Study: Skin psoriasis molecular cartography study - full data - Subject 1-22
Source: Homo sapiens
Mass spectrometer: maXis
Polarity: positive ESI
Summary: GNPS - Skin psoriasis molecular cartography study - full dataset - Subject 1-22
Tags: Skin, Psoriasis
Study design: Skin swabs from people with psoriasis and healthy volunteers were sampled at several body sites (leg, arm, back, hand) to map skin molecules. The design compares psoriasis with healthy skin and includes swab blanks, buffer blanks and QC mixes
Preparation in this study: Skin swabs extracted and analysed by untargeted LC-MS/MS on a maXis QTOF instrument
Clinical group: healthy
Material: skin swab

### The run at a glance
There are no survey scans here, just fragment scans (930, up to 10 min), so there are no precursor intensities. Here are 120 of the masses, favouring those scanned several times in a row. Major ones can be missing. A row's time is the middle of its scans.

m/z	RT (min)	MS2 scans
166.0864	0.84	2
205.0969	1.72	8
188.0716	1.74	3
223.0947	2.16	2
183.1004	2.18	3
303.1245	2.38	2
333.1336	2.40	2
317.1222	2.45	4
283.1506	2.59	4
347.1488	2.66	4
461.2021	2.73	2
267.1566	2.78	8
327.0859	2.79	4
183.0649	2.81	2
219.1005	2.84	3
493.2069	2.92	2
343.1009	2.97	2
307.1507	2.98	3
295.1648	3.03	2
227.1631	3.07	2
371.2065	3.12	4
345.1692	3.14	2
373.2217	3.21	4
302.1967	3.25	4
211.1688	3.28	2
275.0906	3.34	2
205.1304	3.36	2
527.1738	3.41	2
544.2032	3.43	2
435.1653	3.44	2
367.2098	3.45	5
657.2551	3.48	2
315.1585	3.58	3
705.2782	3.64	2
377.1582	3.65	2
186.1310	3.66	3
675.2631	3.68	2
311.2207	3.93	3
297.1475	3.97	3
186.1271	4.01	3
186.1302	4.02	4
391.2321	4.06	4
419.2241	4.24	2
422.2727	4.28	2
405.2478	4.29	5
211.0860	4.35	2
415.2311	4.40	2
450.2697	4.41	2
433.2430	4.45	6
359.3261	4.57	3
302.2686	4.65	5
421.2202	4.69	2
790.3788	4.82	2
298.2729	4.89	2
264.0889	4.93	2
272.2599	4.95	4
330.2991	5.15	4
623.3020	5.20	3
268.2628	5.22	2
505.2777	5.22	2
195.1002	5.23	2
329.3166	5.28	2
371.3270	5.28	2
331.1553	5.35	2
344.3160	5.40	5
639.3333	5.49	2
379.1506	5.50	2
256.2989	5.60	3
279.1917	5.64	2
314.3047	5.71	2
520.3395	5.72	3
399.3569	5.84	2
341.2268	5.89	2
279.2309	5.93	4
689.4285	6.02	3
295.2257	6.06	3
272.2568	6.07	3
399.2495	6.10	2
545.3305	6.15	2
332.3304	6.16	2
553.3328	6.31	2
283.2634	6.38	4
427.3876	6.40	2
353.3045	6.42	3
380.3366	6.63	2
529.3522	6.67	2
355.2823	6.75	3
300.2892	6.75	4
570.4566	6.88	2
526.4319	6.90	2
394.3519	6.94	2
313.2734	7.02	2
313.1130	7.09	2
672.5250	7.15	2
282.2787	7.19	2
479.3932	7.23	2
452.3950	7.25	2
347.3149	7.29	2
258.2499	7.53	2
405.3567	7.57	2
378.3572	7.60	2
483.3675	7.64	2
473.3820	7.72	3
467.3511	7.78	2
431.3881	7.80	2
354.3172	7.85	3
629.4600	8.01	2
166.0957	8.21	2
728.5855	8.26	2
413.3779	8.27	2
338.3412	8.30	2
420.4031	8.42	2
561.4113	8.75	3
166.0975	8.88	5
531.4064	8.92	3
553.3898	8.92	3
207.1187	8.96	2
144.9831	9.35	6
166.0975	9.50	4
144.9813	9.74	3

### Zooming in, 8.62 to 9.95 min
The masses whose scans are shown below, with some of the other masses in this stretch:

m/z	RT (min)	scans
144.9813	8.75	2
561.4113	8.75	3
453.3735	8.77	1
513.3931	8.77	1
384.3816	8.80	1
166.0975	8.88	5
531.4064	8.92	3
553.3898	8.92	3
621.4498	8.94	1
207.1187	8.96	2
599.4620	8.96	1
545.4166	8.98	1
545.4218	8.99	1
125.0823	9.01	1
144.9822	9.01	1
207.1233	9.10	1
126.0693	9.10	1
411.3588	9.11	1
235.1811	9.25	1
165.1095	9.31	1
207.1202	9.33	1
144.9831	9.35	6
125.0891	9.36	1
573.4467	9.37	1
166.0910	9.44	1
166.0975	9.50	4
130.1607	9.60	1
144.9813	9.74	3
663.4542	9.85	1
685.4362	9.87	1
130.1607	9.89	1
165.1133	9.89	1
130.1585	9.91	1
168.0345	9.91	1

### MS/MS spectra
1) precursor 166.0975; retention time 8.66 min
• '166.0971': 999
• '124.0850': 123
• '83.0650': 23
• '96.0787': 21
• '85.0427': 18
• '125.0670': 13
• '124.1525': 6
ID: Tentative composition C8H12N3O+. A better scan would help confirm this.

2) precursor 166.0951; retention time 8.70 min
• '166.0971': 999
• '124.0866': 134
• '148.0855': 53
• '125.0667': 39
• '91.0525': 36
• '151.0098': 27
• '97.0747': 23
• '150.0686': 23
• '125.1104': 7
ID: Mass differences fit H2O to 148.0855. Tentative formulas, best first: C6H13N3NaO+, score 0.09.

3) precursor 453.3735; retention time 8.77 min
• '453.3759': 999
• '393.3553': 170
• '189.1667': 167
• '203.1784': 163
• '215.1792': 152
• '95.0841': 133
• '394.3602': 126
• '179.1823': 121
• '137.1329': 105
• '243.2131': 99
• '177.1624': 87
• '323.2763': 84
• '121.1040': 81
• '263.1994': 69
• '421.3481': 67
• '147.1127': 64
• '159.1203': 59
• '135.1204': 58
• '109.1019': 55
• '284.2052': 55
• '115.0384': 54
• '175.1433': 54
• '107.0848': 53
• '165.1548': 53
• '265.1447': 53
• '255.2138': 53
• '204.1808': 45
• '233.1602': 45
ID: Composition C31H49O2+; not identified further.

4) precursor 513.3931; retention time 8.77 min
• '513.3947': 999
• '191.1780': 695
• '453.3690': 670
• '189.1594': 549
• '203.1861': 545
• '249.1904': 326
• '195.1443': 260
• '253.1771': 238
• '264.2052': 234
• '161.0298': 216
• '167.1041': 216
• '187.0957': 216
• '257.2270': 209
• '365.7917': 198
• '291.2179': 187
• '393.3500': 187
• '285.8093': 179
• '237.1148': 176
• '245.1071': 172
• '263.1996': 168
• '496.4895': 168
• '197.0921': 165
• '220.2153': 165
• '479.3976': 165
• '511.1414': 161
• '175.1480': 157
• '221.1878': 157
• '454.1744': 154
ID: Composition C33H53O4+; not identified further. A better scan would help confirm this. Some main peaks are unassigned, so the spectrum may be mixed.

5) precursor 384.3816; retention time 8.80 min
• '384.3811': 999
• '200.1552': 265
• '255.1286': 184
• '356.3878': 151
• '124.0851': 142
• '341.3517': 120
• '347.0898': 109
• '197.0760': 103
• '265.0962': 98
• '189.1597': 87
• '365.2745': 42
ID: Tentative composition C24H50NO2+. A better scan would help confirm this.

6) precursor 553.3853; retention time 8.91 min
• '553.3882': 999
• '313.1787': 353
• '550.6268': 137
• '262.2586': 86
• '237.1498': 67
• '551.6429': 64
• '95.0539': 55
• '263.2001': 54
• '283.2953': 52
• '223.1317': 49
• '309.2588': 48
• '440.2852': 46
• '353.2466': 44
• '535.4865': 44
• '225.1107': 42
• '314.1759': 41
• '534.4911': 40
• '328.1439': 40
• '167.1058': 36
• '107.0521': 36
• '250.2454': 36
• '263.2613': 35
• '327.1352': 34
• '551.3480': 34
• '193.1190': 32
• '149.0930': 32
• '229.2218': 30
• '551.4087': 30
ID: Tentatively CCCCCCCCCCCCOC(=O)CCSCCC(=O)OCCCCCCC(O)CCCCC or a related isomer (C30H58O5S, [M+Na]+). This ion alone may not settle the call. (p = 0.66).
Peak formulas, by exact mass: 107.0521 C4H11OS+; 149.0930 C8H14NaO+; 167.1058 C10H15O2+; 193.1190 C10H18NaO2+; 237.1498 C14H21O3+; 263.2001 C17H27O2+; 313.1787 C15H30NaO3S+; 353.2466 C19H38NaO2S+; 553.3882 C30H58NaO5S+ (precursor)

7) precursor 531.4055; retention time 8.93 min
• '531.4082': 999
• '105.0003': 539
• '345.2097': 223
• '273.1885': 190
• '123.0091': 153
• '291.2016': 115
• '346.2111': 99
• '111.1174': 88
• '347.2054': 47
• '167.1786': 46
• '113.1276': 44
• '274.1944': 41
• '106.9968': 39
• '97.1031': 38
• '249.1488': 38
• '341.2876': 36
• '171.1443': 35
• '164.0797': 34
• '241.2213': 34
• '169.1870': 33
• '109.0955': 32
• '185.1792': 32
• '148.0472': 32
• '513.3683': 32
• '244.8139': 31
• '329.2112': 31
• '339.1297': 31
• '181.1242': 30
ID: Elutes with scan 6, and together they fit one molecule, C30H58O5S, as [M+Na]+ there and [M+H]+ here. Likely CCCCCCCCCCCCOC(=O)CCSCCC(=O)OCCCCCCC(O)CCCCC or a close isomer (C30H58O5S, [M+H]+). (p = 0.75). Likely class: Carboxylic acids and derivatives.
Candidates for C30H58O5S [M+H]+, with the chance of each: 0.32 CCCCCCCCCCCCOC(=O)CCSCCC(=O)OCCCCCCC(O)CCCCC; 0.15 Didodecyl 3,3'-sulphinylbispropionate, CCCCCCCCCCCCOC(=O)CC[S+]([O-])CCC(=O)OCCCCCCCCCCCC; 0.03 CCCCCCCCCCCCOC(=O)CCSCC(O)C(=O)OCCCCCCCCCCCC; 0.50 something else
Peak formulas, by exact mass: 105.0003 C3H5O2S+; 106.9968 C2H3O5+; 111.1174 C8H15+; 167.1786 C12H23+; 249.1488 C15H21O3+; 273.1885 C15H29O2S+; 341.2876 C21H41OS+ (C9H18O4 lost); 345.2097 C18H33O4S+ (C12H26O lost); 531.4082 C30H59O5S+ (precursor)

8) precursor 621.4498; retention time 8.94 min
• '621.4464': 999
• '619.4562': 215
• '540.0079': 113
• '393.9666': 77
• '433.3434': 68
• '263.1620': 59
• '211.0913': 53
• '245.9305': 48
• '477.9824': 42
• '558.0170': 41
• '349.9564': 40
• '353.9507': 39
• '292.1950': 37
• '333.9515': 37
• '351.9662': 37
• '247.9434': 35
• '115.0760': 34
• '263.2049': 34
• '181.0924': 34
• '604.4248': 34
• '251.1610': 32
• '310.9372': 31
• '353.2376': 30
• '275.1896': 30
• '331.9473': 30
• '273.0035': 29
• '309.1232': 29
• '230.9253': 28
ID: Tentative composition C38H62NaO5+. This ion alone may not settle the call.

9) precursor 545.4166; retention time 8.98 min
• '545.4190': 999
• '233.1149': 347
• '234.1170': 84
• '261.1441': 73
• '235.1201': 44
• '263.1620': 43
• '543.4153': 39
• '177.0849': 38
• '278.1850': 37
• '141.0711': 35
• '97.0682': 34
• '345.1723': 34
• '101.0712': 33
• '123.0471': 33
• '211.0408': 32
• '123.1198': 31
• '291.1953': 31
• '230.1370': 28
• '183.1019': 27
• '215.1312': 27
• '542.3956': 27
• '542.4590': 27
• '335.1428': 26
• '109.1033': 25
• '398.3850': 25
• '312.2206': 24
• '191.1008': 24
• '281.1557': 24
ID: By mass alone: 101.0712 C4H9N2O+.

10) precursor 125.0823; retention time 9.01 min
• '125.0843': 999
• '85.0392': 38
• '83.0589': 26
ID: Tentative composition C5H9N4+. A better scan would help confirm this.

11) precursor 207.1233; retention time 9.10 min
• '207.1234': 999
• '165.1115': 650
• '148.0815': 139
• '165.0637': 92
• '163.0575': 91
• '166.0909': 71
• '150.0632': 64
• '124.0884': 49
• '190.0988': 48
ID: Composition C10H15N4O+; not identified further. A better scan would help confirm this.

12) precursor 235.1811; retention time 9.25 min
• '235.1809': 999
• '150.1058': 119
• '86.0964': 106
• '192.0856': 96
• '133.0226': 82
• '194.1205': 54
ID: Tentative composition C14H23N2O+.

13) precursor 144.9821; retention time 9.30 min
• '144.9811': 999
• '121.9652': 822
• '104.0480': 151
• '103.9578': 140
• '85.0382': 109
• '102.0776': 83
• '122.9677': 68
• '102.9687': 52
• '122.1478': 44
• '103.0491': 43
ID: Reads as inorganic or metal-containing ion. (p = 0.80)

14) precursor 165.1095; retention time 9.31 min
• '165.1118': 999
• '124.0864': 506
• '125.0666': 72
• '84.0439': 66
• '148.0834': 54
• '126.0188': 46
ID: Mass differences fit NH3 to 148.0834.

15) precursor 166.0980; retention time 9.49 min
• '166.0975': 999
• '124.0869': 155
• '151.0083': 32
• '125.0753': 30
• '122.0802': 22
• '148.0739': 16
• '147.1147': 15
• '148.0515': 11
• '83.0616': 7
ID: C8H12N3O+; most likely C8H11N3O as [M+H]+. No structure assigned. A better scan would help confirm this. (p = 0.87).
Peak formulas, by exact mass: 124.0869 C6H10N3+ (C2H2O lost); 166.0975 C8H12N3O+ (precursor)

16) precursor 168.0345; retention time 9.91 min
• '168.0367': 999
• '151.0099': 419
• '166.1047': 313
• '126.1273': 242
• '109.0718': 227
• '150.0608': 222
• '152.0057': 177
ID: Tentative composition C5H6N5S+.

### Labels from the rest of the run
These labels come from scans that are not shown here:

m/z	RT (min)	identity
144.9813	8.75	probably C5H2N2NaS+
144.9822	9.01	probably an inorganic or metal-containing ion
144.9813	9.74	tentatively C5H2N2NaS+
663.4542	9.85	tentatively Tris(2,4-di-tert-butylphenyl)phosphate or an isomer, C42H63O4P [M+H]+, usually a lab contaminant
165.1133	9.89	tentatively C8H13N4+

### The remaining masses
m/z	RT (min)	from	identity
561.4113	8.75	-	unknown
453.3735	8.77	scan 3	probably C31H49O2+
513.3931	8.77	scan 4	probably C33H53O4+ (the spectrum may be mixed)
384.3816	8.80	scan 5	tentatively C24H50NO2+
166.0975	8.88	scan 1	tentatively C8H12N3O+
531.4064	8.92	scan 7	likely CCCCCCCCCCCCOC(=O)CCSCCC(=O)OCCCCCCC(O)CCCCC or an isomer, C30H58O5S [M+H]+, usually a lab contaminant
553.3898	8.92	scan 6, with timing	probably [M+Na]+ of the molecule that gives 531.4064 (likely CCCCCCCCCCCCOC(=O)CCSCCC(=O)OCCCCCCC(O)CCCCC or an isomer), usually a lab contaminant
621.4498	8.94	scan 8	tentatively C38H62NaO5+
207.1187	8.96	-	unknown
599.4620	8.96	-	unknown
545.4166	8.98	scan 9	unknown
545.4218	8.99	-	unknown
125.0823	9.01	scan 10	tentatively C5H9N4+
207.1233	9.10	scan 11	probably C10H15N4O+
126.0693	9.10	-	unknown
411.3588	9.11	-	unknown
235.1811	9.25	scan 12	tentatively C14H23N2O+
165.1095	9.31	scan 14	unknown
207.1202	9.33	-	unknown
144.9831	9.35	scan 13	probably an inorganic or metal-containing ion
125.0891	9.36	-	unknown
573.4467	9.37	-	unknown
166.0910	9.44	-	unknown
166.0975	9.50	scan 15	probably C8H11N3O [M+H]+
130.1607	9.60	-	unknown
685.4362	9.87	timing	probably [M+Na]+ of the molecule that gives 663.4542 (tentatively Tris(2,4-di-tert-butylphenyl)phosphate or an isomer), usually a lab contaminant
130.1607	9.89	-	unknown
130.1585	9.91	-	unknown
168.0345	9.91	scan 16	tentatively C5H6N5S+

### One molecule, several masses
- At 8.92 min, 2 masses probably come from one molecule, likely CCCCCCCCCCCCOC(=O)CCSCCC(=O)OCCCCCCC(O)CCCCC or an isomer (C30H58O5S), usually a lab contaminant: 531.4064 [M+H]+ and 553.3898 [M+Na]+.
- At 9.85 min, 2 masses probably come from one molecule, tentatively Tris(2,4-di-tert-butylphenyl)phosphate or an isomer (C42H63O4P), usually a lab contaminant: 663.4542 [M+H]+ and 685.4362 [M+Na]+.